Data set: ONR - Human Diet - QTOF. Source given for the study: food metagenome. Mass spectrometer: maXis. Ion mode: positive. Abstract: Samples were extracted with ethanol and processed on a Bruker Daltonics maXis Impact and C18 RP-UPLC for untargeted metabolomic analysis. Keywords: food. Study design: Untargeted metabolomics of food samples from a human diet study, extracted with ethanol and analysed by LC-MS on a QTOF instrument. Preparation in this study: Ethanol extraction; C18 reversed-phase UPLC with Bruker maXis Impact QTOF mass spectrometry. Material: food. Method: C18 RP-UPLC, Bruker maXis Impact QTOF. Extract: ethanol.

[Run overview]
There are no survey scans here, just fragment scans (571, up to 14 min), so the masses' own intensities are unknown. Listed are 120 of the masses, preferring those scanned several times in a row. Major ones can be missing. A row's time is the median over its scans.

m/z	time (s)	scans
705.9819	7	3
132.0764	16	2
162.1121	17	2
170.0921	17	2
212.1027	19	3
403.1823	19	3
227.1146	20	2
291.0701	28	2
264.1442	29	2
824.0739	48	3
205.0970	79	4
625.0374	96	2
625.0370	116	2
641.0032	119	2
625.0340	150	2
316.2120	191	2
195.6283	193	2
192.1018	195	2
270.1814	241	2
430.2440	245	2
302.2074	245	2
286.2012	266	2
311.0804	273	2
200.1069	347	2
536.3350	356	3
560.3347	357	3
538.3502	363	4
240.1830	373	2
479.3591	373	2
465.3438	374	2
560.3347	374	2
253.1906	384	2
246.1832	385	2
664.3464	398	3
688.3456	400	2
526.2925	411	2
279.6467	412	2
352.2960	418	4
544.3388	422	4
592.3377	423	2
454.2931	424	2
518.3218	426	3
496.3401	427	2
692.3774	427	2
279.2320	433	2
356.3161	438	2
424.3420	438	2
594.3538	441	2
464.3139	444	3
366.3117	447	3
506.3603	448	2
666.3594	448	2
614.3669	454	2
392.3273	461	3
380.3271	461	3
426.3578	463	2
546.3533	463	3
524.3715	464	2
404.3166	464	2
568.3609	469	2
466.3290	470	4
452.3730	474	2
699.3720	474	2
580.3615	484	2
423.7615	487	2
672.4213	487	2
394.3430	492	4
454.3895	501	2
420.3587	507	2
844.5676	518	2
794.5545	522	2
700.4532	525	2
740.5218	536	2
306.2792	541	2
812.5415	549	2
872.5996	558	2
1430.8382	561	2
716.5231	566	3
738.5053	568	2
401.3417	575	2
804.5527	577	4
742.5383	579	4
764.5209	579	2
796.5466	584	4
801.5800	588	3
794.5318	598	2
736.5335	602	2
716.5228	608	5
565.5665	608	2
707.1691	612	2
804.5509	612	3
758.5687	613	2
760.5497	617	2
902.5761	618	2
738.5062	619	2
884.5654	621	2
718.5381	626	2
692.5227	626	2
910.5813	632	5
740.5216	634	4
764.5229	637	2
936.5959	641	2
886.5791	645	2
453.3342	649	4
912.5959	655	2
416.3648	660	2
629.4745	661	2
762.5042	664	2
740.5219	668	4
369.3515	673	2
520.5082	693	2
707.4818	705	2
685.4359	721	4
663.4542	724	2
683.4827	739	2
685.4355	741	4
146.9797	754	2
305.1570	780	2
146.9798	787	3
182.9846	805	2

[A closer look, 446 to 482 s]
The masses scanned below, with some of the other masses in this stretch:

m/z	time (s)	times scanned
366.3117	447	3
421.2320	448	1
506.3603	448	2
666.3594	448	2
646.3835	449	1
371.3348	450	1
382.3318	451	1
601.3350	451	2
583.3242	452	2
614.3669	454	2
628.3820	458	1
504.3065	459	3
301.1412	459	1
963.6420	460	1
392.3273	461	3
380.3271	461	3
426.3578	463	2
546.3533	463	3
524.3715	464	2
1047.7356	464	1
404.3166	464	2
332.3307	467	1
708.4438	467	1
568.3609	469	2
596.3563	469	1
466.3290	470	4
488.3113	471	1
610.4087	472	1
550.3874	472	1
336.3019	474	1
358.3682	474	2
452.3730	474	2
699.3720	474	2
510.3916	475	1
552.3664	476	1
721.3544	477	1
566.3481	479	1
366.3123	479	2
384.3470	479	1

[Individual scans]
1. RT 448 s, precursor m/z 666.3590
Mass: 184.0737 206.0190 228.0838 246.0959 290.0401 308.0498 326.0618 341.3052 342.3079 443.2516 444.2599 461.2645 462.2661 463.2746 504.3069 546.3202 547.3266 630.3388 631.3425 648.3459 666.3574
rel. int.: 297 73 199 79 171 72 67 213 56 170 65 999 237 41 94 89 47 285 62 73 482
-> Likely formula C29H58NO12P ([M+Na]+, ion C29H58NNaO12P+).
Chance of each structure for C29H58NO12P [M+Na]+: CCCCCCCCCCCCCCCCCC(=O)OCC(O)COP(=O)(O)OCCNCC1(O)OCC(O)C(O)C1O: 0.11 | CCCCCCCCCCCCCCCCCC(=O)OCC(O)COP(=O)(O)OCCNC1OC(CO)C(O)C(O)C1O (in silico): 0.05 | CCCCCCCCCCCCCCCCCC(=O)OC(CO)COP(=O)(O)OCCNCC1(O)OCC(O)C(O)C1O: 0.04 | none of these: 0.80
Peaks: 666.3574 C29H58NNaO12P+ precursor | 648.3459 C29H56NNaO11P+ | 443.2516 C21H41NaO6P+ | 341.3052 C21H41O3+ | 290.0401 C8H14NNaO7P+ | 246.0959 C10H16NO6+ | 228.0838 C8H15NNaO5+ | 206.0190 C4H10NNaO5P+

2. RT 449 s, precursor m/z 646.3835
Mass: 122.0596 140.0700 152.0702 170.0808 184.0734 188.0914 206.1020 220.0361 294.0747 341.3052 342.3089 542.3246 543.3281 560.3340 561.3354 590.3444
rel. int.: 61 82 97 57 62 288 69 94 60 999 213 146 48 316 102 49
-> Small ions: 170.0808 C8H12NO3+, 152.0702 C8H10NO2+, 140.0700 C7H10NO2+, 122.0596 C7H8NO+.

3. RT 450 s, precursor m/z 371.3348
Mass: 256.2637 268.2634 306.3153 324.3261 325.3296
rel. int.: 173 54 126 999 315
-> Ion formula probably C22H44NO3+. What was isolated is the M+1 isotope of that ion.

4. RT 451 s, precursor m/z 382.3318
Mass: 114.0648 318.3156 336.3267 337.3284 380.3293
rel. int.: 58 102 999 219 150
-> The ion is C23H44NO3+.

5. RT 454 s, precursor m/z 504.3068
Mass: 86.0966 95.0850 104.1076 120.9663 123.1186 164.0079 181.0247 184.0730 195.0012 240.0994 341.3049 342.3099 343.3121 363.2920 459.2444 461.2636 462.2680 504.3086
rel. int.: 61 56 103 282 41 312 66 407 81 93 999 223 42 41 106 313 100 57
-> Likely the lipid LPE 18:0 (C23H48NO7P, [M+Na]+).
Peaks: 504.3086 C23H48NNaO7P+ precursor | 461.2636 C21H43NaO7P+ | 341.3049 C21H41O3+ | 164.0079 C2H8NNaO4P+ | 104.1076 C5H14NO+ | 95.0850 C7H11+ | 86.0966 C5H12N+

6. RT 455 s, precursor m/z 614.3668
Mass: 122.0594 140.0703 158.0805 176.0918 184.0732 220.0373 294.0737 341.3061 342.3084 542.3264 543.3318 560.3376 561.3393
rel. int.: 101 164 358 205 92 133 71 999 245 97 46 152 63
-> Small ions: 158.0805 C7H12NO3+, 140.0703 C7H10NO2+, 122.0594 C7H8NO+.

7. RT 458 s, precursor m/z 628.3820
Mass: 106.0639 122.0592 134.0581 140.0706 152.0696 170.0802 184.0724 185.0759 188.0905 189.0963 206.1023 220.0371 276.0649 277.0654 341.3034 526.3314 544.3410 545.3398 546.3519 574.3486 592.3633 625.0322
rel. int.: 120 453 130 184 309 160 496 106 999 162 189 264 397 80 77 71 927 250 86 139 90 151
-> Mass differences fit 3 H2O to 574.3486. Small ions: 140.0706 C7H10NO2+.

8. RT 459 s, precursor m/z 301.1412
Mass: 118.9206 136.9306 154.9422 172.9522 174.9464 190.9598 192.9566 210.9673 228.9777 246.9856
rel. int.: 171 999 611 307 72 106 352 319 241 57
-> Ion formula probably C16H22NaO4+. Another ion of the same compound would help confirm this. Much of the strong signal is not assigned to this ion.

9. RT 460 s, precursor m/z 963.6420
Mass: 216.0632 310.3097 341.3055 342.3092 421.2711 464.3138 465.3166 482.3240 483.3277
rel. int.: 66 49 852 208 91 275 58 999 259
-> Elutes with scan 5, and the two masses fit one molecule, C23H48NO7P, as [M+Na]+ there and [2M+H]+ here. That would make the ion C46H97N2O14P2+.
Peaks: 482.3240 C23H49NO7P+ | 421.2711 C21H42O6P+ | 341.3055 C21H41O3+ | 310.3097 C20H40NO+ | 216.0632 C5H15NO6P+

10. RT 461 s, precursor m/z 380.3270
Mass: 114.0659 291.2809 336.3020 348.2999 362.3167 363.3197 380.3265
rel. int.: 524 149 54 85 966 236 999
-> Likely formula C22H41N3O2 ([M+H]+, ion C22H42N3O2+).
Peaks: 380.3265 C22H42N3O2+ precursor | 362.3167 C22H40N3O+ | 348.2999 C21H38N3O+ | 114.0659 C4H8N3O+

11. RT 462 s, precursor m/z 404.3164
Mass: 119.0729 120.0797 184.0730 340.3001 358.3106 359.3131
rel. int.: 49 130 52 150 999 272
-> Likely formula C25H41NO3 ([M+H]+, ion C25H42NO3+).
Peaks: 358.3106 C24H40NO+ | 340.3001 C24H38N+ | 120.0797 C8H10N+

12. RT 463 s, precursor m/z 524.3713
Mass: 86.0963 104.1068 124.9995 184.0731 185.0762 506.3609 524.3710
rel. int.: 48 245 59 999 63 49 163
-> Fragments are those of a lysophosphatidylcholine. Mass fits LPC 18:0, C26H54NO7P, as [M+H]+.
Peaks: 524.3710 C26H55NO7P+ precursor | 506.3609 C26H53NO6P+ | 124.9995 C2H6O4P+ | 104.1068 C5H14NO+ | 86.0963 C5H12N+

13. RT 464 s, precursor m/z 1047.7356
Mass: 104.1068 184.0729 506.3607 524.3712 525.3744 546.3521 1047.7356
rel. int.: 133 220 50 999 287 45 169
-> Appears at about the same time as scan 12, and together they fit one molecule, C26H54NO7P, as [M+H]+ there and [2M+H]+ here. The ion is then C52H109N2O14P2+.

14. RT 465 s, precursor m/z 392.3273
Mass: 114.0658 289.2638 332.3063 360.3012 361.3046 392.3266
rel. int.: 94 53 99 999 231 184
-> Mass differences fit CH4O to 360.3012. Small ions: 114.0658 C4H8N3O+. Candidate ion formulas, none certain: C23H42N3O2+ 0.36.

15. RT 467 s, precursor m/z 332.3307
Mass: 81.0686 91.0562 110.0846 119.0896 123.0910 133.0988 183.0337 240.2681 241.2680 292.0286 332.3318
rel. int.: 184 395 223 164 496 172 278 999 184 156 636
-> Tentatively Benzyl-dimethyl-tetradecylammonium, CCCCCCCCCCCCCC[N+](C)(C)Cc1ccccc1 or a related isomer (C23H42N, [M]+). Much of the strong signal is not assigned to this ion.

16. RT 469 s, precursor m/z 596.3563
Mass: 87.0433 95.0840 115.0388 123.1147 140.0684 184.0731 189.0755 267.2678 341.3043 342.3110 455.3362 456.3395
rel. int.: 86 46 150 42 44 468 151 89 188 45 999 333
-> The ion is C28H55NO10P+. Class: Glycerophospholipids.
Peaks: 455.3362 C26H47O6+ | 341.3043 C21H41O3+ | 267.2678 C18H35O+ | 189.0755 C8H13O5+ | 115.0388 C5H7O3+ | 87.0433 C4H7O2+

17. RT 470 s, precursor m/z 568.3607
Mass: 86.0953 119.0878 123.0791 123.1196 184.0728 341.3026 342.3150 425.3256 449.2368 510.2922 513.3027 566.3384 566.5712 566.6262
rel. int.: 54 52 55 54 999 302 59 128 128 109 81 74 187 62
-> Ion formula probably C27H55NO9P+.
Peaks: 425.3256 C25H45O5+ | 342.3150 C24H40N+

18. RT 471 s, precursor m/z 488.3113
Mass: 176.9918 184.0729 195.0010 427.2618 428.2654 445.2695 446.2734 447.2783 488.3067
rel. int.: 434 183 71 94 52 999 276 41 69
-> Likely the lipid LPE O-18:1 (C23H48NO6P, [M+Na]+).
Peaks: 445.2695 C21H43NaO6P+ | 176.9918 C3H7NaO5P+

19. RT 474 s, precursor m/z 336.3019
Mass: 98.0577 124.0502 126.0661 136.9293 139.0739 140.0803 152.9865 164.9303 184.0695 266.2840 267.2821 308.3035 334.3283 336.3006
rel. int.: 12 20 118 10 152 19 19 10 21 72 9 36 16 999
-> Small ions: 126.0661 C5H8N3O+, 124.0502 C5H6N3O+.

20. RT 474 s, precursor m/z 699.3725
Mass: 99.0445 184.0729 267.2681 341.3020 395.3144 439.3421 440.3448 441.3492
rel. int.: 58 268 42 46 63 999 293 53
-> A weak lead: PI 23:1;O, C32H59O14P, [M+H]+.
Peaks: 439.3421 C26H47O5+ | 395.3144 C24H43O4+ | 267.2681 C18H35O+ | 99.0445 C5H7O2+

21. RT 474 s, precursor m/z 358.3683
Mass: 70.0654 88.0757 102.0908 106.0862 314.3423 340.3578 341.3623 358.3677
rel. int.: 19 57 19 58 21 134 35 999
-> The ion is C22H48NO2+.
Peaks: 358.3677 C22H48NO2+ precursor | 340.3578 C22H46NO+

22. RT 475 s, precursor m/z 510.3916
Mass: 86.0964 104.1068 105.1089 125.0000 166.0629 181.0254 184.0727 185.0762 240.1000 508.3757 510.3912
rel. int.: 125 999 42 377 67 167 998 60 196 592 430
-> Likely formula C26H56NO6P ([M+H]+, ion C26H57NO6P+).
Peaks: 510.3912 C26H57NO6P+ precursor | 240.1000 C8H19NO5P+ | 181.0254 C5H10O5P+ | 166.0629 C5H13NO3P+ | 125.0000 C2H6O4P+ | 104.1068 C5H14NO+ | 86.0964 C5H12N+

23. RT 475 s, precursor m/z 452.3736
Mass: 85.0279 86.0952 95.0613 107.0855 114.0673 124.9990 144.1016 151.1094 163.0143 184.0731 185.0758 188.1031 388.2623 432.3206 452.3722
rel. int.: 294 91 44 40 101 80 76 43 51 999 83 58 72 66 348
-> Small ions: 144.1016 C7H14NO2+, 85.0279 C4H5O2+.

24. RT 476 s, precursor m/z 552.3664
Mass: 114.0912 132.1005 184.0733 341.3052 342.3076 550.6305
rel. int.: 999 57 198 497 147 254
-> Tentatively CCCCCCCCCCCCCCCCCC(=O)OCC(O)COP(=O)(O)OCCNC(=O)CCC or a related isomer (C27H54NO8P, [M+H]+).
Peaks: 341.3052 C21H41O3+ | 114.0912 C6H12NO+

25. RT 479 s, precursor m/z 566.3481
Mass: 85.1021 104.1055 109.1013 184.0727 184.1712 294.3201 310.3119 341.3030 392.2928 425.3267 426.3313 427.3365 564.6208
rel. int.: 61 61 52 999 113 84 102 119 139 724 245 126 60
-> The ion is C27H53NO9P+.
Peaks: 425.3267 C25H45O5+ | 392.2928 C20H43NO4P+ | 109.1013 C8H13+

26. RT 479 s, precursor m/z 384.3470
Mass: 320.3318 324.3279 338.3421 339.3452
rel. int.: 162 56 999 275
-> Likely formula C23H45NO3 ([M+H]+, ion C23H46NO3+).
Chance of each structure for C23H45NO3 [M+H]+: 2-amino-8-oxotricosanoic acid, CCCCCCCCCCCCCCCC(=O)CCCCCC(N)C(=O)O: 0.14 | 23-amino-23-oxotricosanoic acid, NC(=O)CCCCCCCCCCCCCCCCCCCCCC(=O)O: 0.06 | none of these: 0.80
Peaks: 338.3421 C22H44NO+

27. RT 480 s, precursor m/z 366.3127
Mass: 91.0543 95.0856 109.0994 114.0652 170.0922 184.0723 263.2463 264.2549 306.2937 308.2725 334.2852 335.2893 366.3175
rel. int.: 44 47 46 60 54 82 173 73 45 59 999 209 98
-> Mass differences fit CH4O to 334.2852. Small ions: 170.0922 C7H12N3O2+.

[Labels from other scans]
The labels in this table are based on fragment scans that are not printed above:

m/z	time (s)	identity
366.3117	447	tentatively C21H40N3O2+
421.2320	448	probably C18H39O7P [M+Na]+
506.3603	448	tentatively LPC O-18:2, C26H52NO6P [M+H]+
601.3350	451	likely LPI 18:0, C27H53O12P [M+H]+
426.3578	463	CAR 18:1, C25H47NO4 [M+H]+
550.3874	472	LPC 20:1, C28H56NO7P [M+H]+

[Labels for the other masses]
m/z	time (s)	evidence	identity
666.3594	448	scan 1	probably C29H58NO12P [M+Na]+
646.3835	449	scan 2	no label
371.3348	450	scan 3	perhaps an isotope peak of C22H44NO3+
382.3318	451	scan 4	probably C23H44NO3+
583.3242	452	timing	probably [M+H-H2O]+ of the molecule that gives 601.3350 (likely LPI 18:0)
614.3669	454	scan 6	no label
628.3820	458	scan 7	no label
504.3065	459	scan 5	likely LPE 18:0, C23H48NO7P [M+Na]+
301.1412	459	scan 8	tentatively C16H22NaO4+ (the spectrum may be mixed)
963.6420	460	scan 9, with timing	probably [2M+H]+ of the molecule that gives 504.3065 (likely LPE 18:0)
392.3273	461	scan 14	no label
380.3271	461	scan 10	probably C22H41N3O2 [M+H]+
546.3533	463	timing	probably [M+Na]+ of the molecule that gives 524.3715 (LPC 18:0)
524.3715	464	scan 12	LPC 18:0, C26H54NO7P [M+H]+
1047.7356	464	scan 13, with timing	probably [2M+H]+ of the molecule that gives 524.3715 (LPC 18:0)
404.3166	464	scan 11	probably C25H41NO3 [M+H]+
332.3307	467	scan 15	tentatively Benzyl-dimethyl-tetradecylammonium or an isomer, C23H42N [M]+ (the spectrum may be mixed), usually a lab contaminant
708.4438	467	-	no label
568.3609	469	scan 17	tentatively C27H55NO9P+
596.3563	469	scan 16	C28H55NO10P+
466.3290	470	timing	probably [M+H]+ of the molecule that gives 488.3113 (likely LPE O-18:1)
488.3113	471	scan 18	likely LPE O-18:1, C23H48NO6P [M+Na]+
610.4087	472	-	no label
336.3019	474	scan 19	no label
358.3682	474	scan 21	C22H48NO2+
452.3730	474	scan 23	no label
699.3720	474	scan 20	tentatively PI 23:1;O, C32H59O14P [M+H]+
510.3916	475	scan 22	probably C26H56NO6P [M+H]+
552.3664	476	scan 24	tentatively CCCCCCCCCCCCCCCCCC(=O)OCC(O)COP(=O)(O)OCCNC(=O)CCC or an isomer, C27H54NO8P [M+H]+
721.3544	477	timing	probably [M+Na]+ of the molecule that gives 699.3720 (tentatively PI 23:1;O)
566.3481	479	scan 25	C27H53NO9P+
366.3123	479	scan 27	no label
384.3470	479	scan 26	probably C23H45NO3 [M+H]+

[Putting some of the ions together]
- At 451 s, 2 masses probably come from one molecule, likely LPI 18:0 (C27H53O12P): 601.3350 [M+H]+ and 583.3242 [M+H-H2O]+.
- At 459 s, 2 masses probably come from one molecule, likely LPE 18:0 (C23H48NO7P): 504.3065 [M+Na]+ and 963.6420 [2M+H]+.
- At 464 s, 3 masses probably come from one molecule, LPC 18:0 (C26H54NO7P): 524.3715 [M+H]+, 546.3533 [M+Na]+ and 1047.7356 [2M+H]+.
- At 471 s, 2 masses probably come from one molecule, likely LPE O-18:1 (C23H48NO6P): 488.3113 [M+Na]+ and 466.3290 [M+H]+.
- At 474 s, 2 masses probably come from one molecule, tentatively PI 23:1;O (C32H59O14P): 699.3720 [M+H]+ and 721.3544 [M+Na]+.